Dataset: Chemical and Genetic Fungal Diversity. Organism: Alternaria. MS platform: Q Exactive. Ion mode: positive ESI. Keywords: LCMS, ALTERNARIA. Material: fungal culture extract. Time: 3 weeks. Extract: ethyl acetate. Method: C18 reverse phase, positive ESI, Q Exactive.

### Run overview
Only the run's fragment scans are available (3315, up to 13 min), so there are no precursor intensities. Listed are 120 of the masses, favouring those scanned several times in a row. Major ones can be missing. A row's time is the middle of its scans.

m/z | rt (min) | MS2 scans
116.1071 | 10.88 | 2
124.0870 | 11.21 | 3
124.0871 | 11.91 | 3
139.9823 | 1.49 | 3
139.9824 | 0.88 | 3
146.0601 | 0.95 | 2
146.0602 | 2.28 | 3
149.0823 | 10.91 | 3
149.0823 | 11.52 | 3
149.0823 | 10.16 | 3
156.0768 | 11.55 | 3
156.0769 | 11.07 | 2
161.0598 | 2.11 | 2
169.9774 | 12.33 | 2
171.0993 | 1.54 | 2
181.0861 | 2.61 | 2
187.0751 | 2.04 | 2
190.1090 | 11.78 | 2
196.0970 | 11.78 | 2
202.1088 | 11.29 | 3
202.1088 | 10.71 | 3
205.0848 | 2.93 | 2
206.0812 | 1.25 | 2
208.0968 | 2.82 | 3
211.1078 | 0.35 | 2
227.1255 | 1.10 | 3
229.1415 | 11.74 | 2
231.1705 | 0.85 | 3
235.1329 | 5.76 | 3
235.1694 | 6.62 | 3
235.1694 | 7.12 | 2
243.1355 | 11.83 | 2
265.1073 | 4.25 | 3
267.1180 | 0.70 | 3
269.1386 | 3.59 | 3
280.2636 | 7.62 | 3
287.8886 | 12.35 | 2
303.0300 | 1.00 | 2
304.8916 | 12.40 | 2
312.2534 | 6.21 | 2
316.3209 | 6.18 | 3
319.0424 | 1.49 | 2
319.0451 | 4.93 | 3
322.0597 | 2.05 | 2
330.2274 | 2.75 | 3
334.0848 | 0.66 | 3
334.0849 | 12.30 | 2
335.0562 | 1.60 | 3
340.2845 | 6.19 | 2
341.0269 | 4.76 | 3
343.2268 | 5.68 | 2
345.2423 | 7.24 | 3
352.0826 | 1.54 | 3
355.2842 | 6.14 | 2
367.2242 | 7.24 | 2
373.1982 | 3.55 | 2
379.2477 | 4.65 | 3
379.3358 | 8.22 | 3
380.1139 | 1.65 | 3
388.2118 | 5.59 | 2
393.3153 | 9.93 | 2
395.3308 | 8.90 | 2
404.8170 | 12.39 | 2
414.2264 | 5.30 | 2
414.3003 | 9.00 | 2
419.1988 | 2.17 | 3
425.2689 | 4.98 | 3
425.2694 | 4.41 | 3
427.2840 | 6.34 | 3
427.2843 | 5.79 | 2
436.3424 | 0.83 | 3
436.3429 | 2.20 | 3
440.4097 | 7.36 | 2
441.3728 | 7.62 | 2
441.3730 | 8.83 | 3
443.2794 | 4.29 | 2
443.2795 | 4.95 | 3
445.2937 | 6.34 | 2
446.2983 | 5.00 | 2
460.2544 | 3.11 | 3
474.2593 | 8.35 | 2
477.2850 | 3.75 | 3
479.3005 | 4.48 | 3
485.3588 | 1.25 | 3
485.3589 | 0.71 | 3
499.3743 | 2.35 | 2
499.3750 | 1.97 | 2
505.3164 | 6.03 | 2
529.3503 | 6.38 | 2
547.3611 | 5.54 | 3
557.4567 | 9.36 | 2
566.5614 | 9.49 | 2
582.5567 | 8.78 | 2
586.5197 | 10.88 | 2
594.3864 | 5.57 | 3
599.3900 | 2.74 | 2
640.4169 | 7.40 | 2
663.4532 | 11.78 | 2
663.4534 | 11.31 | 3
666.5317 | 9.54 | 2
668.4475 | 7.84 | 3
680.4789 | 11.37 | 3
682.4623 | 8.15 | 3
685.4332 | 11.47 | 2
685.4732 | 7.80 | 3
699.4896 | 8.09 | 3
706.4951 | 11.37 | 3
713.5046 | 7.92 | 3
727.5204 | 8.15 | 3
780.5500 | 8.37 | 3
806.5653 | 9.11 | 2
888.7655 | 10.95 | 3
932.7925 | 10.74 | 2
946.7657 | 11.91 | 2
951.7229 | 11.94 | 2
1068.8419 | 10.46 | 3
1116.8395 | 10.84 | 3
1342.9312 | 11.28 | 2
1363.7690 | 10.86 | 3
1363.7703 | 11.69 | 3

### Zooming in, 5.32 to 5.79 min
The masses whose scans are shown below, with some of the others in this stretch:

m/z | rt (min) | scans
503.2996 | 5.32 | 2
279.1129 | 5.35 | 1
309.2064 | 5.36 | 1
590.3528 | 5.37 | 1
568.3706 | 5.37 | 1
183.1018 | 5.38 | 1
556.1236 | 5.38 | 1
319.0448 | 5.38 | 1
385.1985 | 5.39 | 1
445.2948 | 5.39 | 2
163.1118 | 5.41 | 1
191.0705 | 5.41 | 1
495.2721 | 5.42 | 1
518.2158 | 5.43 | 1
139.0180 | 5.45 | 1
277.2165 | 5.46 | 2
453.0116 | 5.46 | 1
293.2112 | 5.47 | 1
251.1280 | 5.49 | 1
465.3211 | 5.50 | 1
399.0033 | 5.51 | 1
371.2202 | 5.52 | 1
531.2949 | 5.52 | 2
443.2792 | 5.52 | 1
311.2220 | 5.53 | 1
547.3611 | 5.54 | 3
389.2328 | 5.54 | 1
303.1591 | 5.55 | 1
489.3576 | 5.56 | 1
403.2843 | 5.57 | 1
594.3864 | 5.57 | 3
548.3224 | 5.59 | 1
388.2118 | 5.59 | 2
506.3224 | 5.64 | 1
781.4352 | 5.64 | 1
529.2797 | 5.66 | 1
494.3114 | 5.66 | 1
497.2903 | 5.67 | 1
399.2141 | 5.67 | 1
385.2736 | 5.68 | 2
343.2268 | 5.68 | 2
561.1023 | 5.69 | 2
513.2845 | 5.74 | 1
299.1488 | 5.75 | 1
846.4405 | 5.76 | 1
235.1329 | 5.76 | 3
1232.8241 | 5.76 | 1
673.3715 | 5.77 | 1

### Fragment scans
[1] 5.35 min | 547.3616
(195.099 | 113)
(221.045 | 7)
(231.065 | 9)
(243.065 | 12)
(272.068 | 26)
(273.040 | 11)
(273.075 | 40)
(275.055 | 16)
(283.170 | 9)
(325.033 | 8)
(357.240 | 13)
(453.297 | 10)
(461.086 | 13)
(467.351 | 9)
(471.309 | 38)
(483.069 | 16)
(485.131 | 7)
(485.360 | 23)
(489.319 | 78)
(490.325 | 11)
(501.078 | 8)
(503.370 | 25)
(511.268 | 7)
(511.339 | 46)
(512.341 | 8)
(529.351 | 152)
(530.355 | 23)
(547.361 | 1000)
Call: Likely formula C30H52O7 ([M+Na]+, ion C30H52NaO7+).
Peaks:
  195.099: C9H16NaO3+
  221.045: C11H9O5+
  231.065: C13H11O4+
  283.170: C19H23O2+
  357.240: C21H34NaO3+
  467.351: C29H48NaO3+
  471.309: C27H44NaO5+
  485.360: C29H50NaO4+
  489.319: C27H46NaO6+
  503.370: C29H52NaO5+
  529.351: C30H50NaO6+
  547.361: C30H52NaO7+ precursor

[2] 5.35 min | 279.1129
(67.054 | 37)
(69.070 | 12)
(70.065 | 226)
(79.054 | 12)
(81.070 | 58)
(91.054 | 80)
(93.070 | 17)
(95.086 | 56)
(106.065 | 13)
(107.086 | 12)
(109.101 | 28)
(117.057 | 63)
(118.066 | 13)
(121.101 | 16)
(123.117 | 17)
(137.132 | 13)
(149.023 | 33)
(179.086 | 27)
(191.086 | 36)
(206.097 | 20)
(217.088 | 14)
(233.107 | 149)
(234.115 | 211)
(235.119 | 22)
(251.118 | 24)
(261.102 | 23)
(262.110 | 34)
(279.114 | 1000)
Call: Likely formula C17H14N2O2 ([M+H]+, ion C17H15N2O2+).
Peaks:
  67.054: C5H7+
  69.070: C5H9+
  70.065: C4H8N+
  79.054: C6H7+
  81.070: C6H9+
  91.054: C7H7+
  93.070: C7H9+
  106.065: C7H8N+
  117.057: C8H7N+•
  118.066: C8H8N+
  179.086: C14H11+
  191.086: C15H11+
  206.097: C15H12N+
  233.107: C16H13N2+
  234.115: C16H14N2+•
  251.118: C16H15N2O+
  261.102: C17H13N2O+
  262.110: C17H14N2O+•
  279.114: C17H15N2O2+ precursor

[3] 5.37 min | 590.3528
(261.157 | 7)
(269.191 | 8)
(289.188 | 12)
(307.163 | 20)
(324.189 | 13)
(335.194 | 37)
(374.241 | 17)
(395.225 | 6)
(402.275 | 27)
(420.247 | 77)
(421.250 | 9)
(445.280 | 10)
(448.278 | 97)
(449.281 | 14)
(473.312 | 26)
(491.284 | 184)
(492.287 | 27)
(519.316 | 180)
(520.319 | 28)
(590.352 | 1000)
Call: Likely formula C28H49N5O7 ([M+Na]+, ion C28H49N5NaO7+). Likely class: Peptidomimetics.
Peaks:
  269.191: C19H25O+
  289.188: C15H26N2NaO2+
  307.163: C14H24N2NaO4+
  335.194: C16H28N2NaO4+
  473.312: C26H41N4O4+
  491.284: C23H40N4NaO6+
  519.316: C25H44N4NaO6+
  590.352: C28H49N5NaO7+ precursor

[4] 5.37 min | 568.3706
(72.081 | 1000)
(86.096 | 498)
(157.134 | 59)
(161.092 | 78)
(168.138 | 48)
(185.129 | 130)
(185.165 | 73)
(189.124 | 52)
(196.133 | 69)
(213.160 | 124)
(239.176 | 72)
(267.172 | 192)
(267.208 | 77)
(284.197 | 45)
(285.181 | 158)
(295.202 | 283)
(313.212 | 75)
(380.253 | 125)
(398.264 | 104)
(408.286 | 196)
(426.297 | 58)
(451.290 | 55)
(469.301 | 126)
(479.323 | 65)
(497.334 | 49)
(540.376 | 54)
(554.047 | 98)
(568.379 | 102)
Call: Comes out with scan 3, and together they fit one molecule, C28H49N5O7, as [M+Na]+ there and [M+H]+ here. [M+H]+ of C28H49N5O7; a weak lead is CCCCC1CC(=O)NCC(=O)NC(C(C)C)C(=O)NC(CC(C)C)C(=O)NC(C)C(=O)NC(C(C)C)C(=O)O1 or something close to it. Likely class: Peptidomimetics.
Peaks:
  72.081: C4H10N+
  86.096: C5H12N+
  157.134: C8H17N2O+
  161.092: C6H13N2O3+
  168.138: C10H18NO+
  185.129: C9H17N2O2+
  185.165: C10H21N2O+
  189.124: C8H17N2O3+
  196.133: C11H18NO2+
  213.160: C11H21N2O2+
  239.176: C13H23N2O2+
  267.208: C15H27N2O2+
  284.197: C14H26N3O3+
  285.181: C14H25N2O4+
  295.202: C16H27N2O3+
  313.212: C16H29N2O4+
  398.264: C20H36N3O5+
  408.286: C22H38N3O4+
  426.297: C22H40N3O5+
  451.290: C23H39N4O5+
  469.301: C23H41N4O6+
  479.323: C25H43N4O5+
  497.334: C25H45N4O6+
  540.376: C27H50N5O6+

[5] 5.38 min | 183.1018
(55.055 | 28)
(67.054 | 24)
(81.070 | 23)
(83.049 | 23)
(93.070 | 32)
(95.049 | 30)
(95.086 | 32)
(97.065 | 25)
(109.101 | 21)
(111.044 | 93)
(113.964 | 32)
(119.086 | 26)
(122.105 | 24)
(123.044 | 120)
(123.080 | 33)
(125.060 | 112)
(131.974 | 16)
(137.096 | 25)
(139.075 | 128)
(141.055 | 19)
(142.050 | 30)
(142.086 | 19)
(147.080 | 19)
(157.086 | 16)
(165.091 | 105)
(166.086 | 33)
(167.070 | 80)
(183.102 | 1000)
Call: Likely formula C10H14O3 ([M+H]+, ion C10H15O3+).
Peaks:
  55.055: C4H7+
  67.054: C5H7+
  81.070: C6H9+
  83.049: C5H7O+
  93.070: C7H9+
  95.049: C6H7O+
  95.086: C7H11+
  97.065: C6H9O+
  109.101: C8H13+
  111.044: C6H7O2+
  119.086: C9H11+
  123.044: C7H7O2+
  123.080: C8H11O+
  125.060: C7H9O2+
  137.096: C9H13O+
  139.075: C8H11O2+
  141.055: C7H9O3+
  147.080: C10H11O+
  157.086: C8H13O3+
  165.091: C10H13O2+
  167.070: C9H11O3+
  183.102: C10H15O3+ precursor

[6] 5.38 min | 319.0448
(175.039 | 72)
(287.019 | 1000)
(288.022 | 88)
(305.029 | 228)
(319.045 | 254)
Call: [M+H]+ of C15H10O8; a weak lead is Lateropyrone, COC(=O)c1oc(=O)c2c(O)c3c(=O)cc(C)oc3cc2c1O or something close to it.
Peaks:
  175.039: C10H7O3+
  305.029: C14H9O8+
  319.045: C15H11O8+ precursor
Ranked candidates for C15H10O8 [M+H]+:
  Lateropyrone, COC(=O)c1oc(=O)c2c(O)c3c(=O)cc(C)oc3cc2c1O (43%)
  COC(=O)c1c(C)c2c(=O)cc(O)c3c(O)oc(O)c(c1=O)c32 (15%)
  none of these (42%)

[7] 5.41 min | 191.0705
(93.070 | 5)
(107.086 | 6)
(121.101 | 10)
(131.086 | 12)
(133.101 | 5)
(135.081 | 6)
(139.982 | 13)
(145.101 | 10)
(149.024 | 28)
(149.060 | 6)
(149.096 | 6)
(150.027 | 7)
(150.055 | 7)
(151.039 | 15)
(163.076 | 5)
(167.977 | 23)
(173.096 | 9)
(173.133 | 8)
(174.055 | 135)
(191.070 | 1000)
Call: Composition C11H11O3+; not identified further. Possibly formed in the source.

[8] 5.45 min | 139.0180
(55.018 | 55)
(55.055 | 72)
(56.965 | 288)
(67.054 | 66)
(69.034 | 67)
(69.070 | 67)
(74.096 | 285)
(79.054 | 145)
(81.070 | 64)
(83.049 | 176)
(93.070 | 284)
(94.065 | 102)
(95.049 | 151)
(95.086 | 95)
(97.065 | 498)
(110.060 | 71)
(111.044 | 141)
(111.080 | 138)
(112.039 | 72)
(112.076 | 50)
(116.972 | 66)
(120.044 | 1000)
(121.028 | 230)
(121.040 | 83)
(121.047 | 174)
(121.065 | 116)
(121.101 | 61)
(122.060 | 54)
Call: Reads as calcium adduct ion (CaC4H7N2O+). This scan alone may not settle the call.

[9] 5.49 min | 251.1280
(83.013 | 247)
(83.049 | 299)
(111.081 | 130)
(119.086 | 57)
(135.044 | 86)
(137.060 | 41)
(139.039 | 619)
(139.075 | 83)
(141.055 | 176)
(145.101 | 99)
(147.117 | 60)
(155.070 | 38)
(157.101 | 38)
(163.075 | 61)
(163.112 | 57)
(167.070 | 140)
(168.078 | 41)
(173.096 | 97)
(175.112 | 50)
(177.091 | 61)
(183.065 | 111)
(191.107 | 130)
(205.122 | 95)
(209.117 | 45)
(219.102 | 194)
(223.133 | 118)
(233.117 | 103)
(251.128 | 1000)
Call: Likely formula C14H18O4 ([M+H]+, ion C14H19O4+). Likely class: Pyrans.
Peaks:
  83.013: C4H3O2+
  83.049: C5H7O+
  111.081: C7H11O+
  119.086: C9H11+
  135.044: C8H7O2+
  137.060: C8H9O2+
  139.039: C7H7O3+
  139.075: C8H11O2+
  141.055: C7H9O3+
  145.101: C11H13+
  147.117: C11H15+
  155.070: C8H11O3+
  157.101: C12H13+
  163.075: C10H11O2+
  163.112: C11H15O+
  167.070: C9H11O3+
  173.096: C12H13O+
  175.112: C12H15O+
  177.091: C11H13O2+
  183.065: C9H11O4+
  191.107: C12H15O2+
  205.122: C13H17O2+
  209.117: C12H17O3+
  219.102: C13H15O3+
  223.133: C13H19O3+
  233.117: C14H17O3+
  251.128: C14H19O4+ precursor
Ranked candidates:
  CC=C(C)C1OC1(C)c1cc(OC)c(C)c(=O)o1 as [M+H]+ (in silico) (9%)
  COc1cc(C(C)(O)C=C(C)C(C)O)oc(=O)c1C as [M+H-H2O]+ (3%)
  none of these (88%)

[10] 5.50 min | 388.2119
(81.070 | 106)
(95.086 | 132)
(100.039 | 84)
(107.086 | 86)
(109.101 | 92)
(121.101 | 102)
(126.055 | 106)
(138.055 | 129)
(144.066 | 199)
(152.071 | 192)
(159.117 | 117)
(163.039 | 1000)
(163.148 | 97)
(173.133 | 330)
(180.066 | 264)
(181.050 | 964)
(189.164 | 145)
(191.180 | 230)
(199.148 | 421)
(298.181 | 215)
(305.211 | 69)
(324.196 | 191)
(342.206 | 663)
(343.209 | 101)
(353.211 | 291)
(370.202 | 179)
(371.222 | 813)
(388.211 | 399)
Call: Likely formula C22H29NO5 ([M+H]+, ion C22H30NO5+).
Peaks:
  81.070: C6H9+
  95.086: C7H11+
  100.039: C4H6NO2+
  107.086: C8H11+
  109.101: C8H13+
  121.101: C9H13+
  126.055: C6H8NO2+
  138.055: C7H8NO2+
  144.066: C6H10NO3+
  152.071: C8H10NO2+
  159.117: C12H15+
  163.039: C9H7O3+
  163.148: C12H19+
  173.133: C13H17+
  180.066: C9H10NO3+
  181.050: C9H9O4+
  189.164: C14H21+
  191.180: C14H23+
  199.148: C15H19+
  298.181: C19H24NO2+
  305.211: C19H29O3+
  324.196: C21H26NO2+
  342.206: C21H28NO3+
  370.202: C22H28NO4+
  388.211: C22H30NO5+ precursor

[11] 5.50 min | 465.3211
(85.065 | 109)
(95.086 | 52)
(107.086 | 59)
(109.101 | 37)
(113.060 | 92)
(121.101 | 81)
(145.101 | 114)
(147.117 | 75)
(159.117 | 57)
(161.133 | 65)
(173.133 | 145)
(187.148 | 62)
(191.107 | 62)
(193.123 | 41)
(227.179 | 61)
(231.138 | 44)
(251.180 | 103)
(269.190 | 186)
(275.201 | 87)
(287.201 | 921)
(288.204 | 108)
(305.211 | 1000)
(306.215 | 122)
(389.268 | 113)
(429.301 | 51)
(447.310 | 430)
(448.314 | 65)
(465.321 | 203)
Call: Composition C27H45O6+; not identified further. Likely class: Steroids and steroid derivatives.
Peaks:
  85.065: C5H9O+
  95.086: C7H11+
  107.086: C8H11+
  113.060: C6H9O2+
  121.101: C9H13+
  145.101: C11H13+
  147.117: C11H15+
  159.117: C12H15+
  161.133: C12H17+
  173.133: C13H17+
  187.148: C14H19+
  191.107: C12H15O2+
  193.123: C12H17O2+
  227.179: C17H23+
  231.138: C15H19O2+
  251.180: C19H23+
  275.201: C18H27O2+
  287.201: C19H27O2+
  305.211: C19H29O3+
  389.268: C24H37O4+
  429.301: C27H41O4+
  447.310: C27H43O5+
  465.321: C27H45O6+ precursor

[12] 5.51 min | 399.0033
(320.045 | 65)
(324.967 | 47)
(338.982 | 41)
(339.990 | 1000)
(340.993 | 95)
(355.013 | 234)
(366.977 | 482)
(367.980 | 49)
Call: Likely formula C17H12Cl2O7 ([M+H]+, ion C17H13Cl2O7+). Likely class: Benzofurans.
Peaks:
  324.967: C14H7Cl2O5+
  338.982: C15H9Cl2O5+
  339.990: C15H10Cl2O5+•
  355.013: C16H13Cl2O5+
  366.977: C16H9Cl2O6+
Ranked candidates for C17H12Cl2O7 [M+H]+:
  Geodin, COC(=O)C1=CC(=O)C=C(OC)C12Oc1c(Cl)c(C)c(Cl)c(O)c1C2=O (27%)
  COC(=O)C1=CC(=O)C=C(C)C12Oc1c(Cl)c(OC)c(Cl)c(O)c1C2=O (in silico) (4%)
  none of these (69%)

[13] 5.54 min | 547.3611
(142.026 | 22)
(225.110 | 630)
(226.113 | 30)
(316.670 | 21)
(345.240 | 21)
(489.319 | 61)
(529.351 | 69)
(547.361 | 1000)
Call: Likely formula C30H52O7 ([M+Na]+, ion C30H52NaO7+).
Peaks:
  225.110: C10H18NaO4+
  489.319: C27H46NaO6+
  529.351: C30H50NaO6+
  547.361: C30H52NaO7+ precursor

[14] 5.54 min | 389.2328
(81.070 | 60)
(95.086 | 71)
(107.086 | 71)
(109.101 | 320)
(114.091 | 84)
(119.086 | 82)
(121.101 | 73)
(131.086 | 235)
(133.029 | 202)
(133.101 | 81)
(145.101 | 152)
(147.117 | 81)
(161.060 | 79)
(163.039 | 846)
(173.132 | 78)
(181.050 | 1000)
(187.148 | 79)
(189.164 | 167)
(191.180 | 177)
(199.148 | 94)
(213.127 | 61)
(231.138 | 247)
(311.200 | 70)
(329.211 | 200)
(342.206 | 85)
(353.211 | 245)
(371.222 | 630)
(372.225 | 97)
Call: Composition C23H33O5+; not identified further.
Peaks:
  81.070: C6H9+
  95.086: C7H11+
  107.086: C8H11+
  109.101: C8H13+
  119.086: C9H11+
  121.101: C9H13+
  131.086: C10H11+
  133.029: C8H5O2+
  133.101: C10H13+
  145.101: C11H13+
  147.117: C11H15+
  161.060: C10H9O2+
  163.039: C9H7O3+
  173.132: C13H17+
  181.050: C9H9O4+
  187.148: C14H19+
  189.164: C14H21+
  191.180: C14H23+
  199.148: C15H19+
  213.127: C15H17O+
  231.138: C15H19O2+
  311.200: C21H27O2+
  329.211: C21H29O3+
  353.211: C23H29O3+
  371.222: C23H31O4+

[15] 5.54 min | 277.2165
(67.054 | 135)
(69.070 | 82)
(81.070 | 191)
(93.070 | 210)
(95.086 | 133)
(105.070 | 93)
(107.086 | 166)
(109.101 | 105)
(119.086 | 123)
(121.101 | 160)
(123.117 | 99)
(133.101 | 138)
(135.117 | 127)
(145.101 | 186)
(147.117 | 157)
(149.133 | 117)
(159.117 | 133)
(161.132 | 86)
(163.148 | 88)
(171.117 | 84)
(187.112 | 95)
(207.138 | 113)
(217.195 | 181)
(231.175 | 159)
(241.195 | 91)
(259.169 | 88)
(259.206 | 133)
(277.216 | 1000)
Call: Composition C18H29O2+; not identified further. Likely class: Fatty Acyls.
Peaks:
  67.054: C5H7+
  69.070: C5H9+
  81.070: C6H9+
  93.070: C7H9+
  95.086: C7H11+
  105.070: C8H9+
  107.086: C8H11+
  109.101: C8H13+
  119.086: C9H11+
  121.101: C9H13+
  123.117: C9H15+
  133.101: C10H13+
  135.117: C10H15+
  145.101: C11H13+
  147.117: C11H15+
  149.133: C11H17+
  159.117: C12H15+
  161.132: C12H17+
  163.148: C12H19+
  207.138: C13H19O2+
  217.195: C16H25+
  231.175: C16H23O+
  241.195: C18H25+
  259.206: C18H27O+
  277.216: C18H29O2+ precursor

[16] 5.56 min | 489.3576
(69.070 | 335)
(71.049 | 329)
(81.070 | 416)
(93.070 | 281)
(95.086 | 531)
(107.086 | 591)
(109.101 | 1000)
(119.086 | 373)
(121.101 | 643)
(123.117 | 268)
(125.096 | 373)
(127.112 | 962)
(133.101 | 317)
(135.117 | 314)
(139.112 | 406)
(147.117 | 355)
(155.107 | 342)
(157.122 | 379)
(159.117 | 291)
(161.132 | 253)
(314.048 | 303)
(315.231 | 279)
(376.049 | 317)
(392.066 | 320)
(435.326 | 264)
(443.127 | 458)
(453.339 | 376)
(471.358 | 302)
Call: Composition C30H49O5+; not identified further.
Peaks:
  69.070: C5H9+
  71.049: C4H7O+
  81.070: C6H9+
  93.070: C7H9+
  95.086: C7H11+
  107.086: C8H11+
  109.101: C8H13+
  119.086: C9H11+
  121.101: C9H13+
  123.117: C9H15+
  125.096: C8H13O+
  127.112: C8H15O+
  133.101: C10H13+
  135.117: C10H15+
  139.112: C9H15O+
  147.117: C11H15+
  155.107: C9H15O2+
  157.122: C9H17O2+
  159.117: C12H15+
  161.132: C12H17+
  315.231: C21H31O2+
  435.326: C30H43O2+

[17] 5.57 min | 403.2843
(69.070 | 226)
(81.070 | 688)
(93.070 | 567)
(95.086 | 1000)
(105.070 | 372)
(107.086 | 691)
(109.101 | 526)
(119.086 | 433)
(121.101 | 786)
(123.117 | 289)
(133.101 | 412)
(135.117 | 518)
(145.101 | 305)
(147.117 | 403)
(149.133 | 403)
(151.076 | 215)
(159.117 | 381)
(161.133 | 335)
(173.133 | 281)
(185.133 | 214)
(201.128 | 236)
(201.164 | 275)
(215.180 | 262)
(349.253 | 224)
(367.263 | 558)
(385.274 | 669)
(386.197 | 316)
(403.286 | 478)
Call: C25H38O4, [M+H]+: terpestacin or an isomer (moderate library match). CC1=CCC2(C)C(=O)C(O)=C(C(C)CO)C2CC=C(C)C(O)CCC(C)=CCC1 The spectrum does not separate it from CC1=CCC2(C)C(=O)C(=O)C(=C(C)CO)C2CCC(C)C(O)CCC(C)=CCC1. Compound class: Organic oxygen compounds / Organooxygen compounds.
Peaks:
  95.086: C7H11+
  105.070: C8H9+
  107.086: C8H11+
  109.101: C8H13+
  119.086: C9H11+
  121.101: C9H13+
  133.101: C10H13+
  135.117: C10H15+
  145.101: C11H13+
  147.117: C11H15+
  149.133: C11H17+
  151.076: C9H11O2+
  159.117: C12H15+
  161.133: C12H17+
  173.133: C13H17+
  185.133: C14H17+
  201.128: C14H17O+
  201.164: C15H21+
  215.180: C16H23+
  349.253: C25H33O+
  367.263: C25H35O2+
  385.274: C25H37O3+
  403.286: C25H39O4+ precursor

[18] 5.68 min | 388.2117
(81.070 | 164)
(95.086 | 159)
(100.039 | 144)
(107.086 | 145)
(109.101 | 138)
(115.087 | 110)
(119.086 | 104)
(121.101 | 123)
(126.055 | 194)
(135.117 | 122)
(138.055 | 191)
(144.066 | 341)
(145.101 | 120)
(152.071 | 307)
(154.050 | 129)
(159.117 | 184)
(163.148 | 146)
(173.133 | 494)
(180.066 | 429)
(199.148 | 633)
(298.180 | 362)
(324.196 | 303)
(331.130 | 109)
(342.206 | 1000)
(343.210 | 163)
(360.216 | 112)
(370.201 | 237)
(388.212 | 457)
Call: Composition C22H30NO5+; not identified further.
Peaks:
  81.070: C6H9+
  95.086: C7H11+
  100.039: C4H6NO2+
  107.086: C8H11+
  109.101: C8H13+
  119.086: C9H11+
  121.101: C9H13+
  126.055: C6H8NO2+
  135.117: C10H15+
  138.055: C7H8NO2+
  144.066: C6H10NO3+
  145.101: C11H13+
  152.071: C8H10NO2+
  154.050: C7H8NO3+
  159.117: C12H15+
  163.148: C12H19+
  173.133: C13H17+
  180.066: C9H10NO3+
  199.148: C15H19+
  298.180: C19H24NO2+
  324.196: C21H26NO2+
  342.206: C21H28NO3+
  360.216: C21H30NO4+
  370.201: C22H28NO4+
  388.212: C22H30NO5+ precursor

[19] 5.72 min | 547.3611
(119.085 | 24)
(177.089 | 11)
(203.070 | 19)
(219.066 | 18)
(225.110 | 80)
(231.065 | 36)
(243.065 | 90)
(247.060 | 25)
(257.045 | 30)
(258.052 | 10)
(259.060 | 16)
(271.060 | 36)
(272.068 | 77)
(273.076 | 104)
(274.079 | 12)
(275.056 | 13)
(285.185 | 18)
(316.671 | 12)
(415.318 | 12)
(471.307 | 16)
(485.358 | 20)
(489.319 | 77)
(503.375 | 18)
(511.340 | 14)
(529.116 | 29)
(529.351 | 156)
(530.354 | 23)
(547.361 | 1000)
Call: Likely formula C30H52O7 ([M+Na]+, ion C30H52NaO7+).

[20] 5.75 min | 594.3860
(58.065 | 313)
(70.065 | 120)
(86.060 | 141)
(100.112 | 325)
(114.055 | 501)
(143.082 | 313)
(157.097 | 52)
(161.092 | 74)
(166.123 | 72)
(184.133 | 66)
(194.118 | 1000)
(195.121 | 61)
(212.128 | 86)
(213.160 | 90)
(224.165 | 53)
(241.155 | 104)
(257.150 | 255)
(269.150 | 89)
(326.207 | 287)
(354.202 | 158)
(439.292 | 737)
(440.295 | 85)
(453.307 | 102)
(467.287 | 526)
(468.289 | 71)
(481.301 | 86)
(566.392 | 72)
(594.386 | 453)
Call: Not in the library, but it fragments like cyclo[N(Me)Ala-bAla-D-OLeu-Pro-Ile-N(Me)Ile] (CCC(C)C1NC(=O)C2CCCN2C(=O)C(CC(C)C)OC(=O)CCNC(=O)C(C)N(C)C(=O)C(C(C)CC)N(C)C1=O) offset by -14.0157 = -CH2. So [M+H]+ of C30H51N5O7. The link is tentative.
Peaks:
  58.065: C3H8N+
  86.060: C4H8NO+
  100.112: C6H14N+
  114.055: C5H8NO2+
  143.082: C6H11N2O2+
  157.097: C7H13N2O2+
  161.092: C6H13N2O3+
  194.118: C11H16NO2+
  212.128: C11H18NO3+
  257.150: C12H21N2O4+
  326.207: C16H28N3O4+
  439.292: C22H39N4O5+
  453.307: C23H41N4O5+
  467.287: C23H39N4O6+
  481.301: C24H41N4O6+
  594.386: C30H52N5O7+ precursor

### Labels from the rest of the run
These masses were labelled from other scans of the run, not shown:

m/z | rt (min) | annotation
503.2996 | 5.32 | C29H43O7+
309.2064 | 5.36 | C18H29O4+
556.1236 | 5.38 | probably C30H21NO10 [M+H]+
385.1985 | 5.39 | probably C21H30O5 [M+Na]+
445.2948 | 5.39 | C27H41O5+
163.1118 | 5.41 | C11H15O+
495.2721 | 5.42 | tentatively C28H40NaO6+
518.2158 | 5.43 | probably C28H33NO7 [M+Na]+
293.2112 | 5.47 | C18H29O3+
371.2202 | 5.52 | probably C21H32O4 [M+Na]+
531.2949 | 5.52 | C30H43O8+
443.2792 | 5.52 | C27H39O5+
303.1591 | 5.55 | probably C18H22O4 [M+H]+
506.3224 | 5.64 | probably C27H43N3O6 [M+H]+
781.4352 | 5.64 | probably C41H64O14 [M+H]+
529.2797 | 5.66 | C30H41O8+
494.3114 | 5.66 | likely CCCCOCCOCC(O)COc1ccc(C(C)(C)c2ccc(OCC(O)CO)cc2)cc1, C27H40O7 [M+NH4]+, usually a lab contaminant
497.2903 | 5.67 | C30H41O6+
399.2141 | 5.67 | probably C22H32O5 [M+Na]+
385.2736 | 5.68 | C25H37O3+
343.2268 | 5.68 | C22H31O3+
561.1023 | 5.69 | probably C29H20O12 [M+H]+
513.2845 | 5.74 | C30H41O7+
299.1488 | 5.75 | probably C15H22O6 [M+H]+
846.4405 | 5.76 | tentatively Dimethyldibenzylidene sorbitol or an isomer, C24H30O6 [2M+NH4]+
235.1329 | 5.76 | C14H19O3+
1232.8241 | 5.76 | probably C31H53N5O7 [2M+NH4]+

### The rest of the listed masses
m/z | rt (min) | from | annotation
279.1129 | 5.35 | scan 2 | probably C17H14N2O2 [M+H]+
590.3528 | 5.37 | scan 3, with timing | probably [M+Na]+ of the molecule that gives 568.3706 (C28H49N5O7)
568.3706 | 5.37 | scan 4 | tentatively CCCCC1CC(=O)NCC(=O)NC(C(C)C)C(=O)NC(CC(C)C)C(=O)NC(C)C(=O)NC(C(C)C)C(=O)O1 or an isomer, C28H49N5O7 [M+H]+
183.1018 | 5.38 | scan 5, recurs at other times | probably C10H14O3 [M+H]+ (perhaps background, or a peak's tail)
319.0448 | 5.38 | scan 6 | tentatively Lateropyrone or an isomer, C15H10O8 [M+H]+
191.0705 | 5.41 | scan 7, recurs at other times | probably C11H11O3+ (perhaps background, or a peak's tail)
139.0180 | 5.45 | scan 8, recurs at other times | probably a calcium adduct ion (perhaps background, or a peak's tail)
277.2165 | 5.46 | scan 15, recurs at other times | C18H29O2+ (perhaps background, or a peak's tail)
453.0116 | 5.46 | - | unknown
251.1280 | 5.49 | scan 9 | probably C14H18O4 [M+H]+
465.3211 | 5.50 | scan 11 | C27H45O6+
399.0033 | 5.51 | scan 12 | probably C17H12Cl2O7 [M+H]+
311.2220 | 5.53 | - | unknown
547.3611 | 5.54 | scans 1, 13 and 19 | probably C30H52O7 [M+Na]+
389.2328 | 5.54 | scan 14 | C23H33O5+
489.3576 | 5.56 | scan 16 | C30H49O5+
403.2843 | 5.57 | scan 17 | tentatively terpestacin or an isomer, C25H38O4 [M+H]+
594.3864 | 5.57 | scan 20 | probably C30H51N5O7 [M+H]+
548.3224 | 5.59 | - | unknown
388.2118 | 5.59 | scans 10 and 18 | probably C22H29NO5 [M+H]+
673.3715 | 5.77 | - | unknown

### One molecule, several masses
- At 5.37 min, 2 masses probably come from one molecule, tentatively CCCCC1CC(=O)NCC(=O)NC(C(C)C)C(=O)NC(CC(C)C)C(=O)NC(C)C(=O)NC(C(C)C)C(=O)O1 or an isomer (C28H49N5O7): 568.3706 [M+H]+ and 590.3528 [M+Na]+.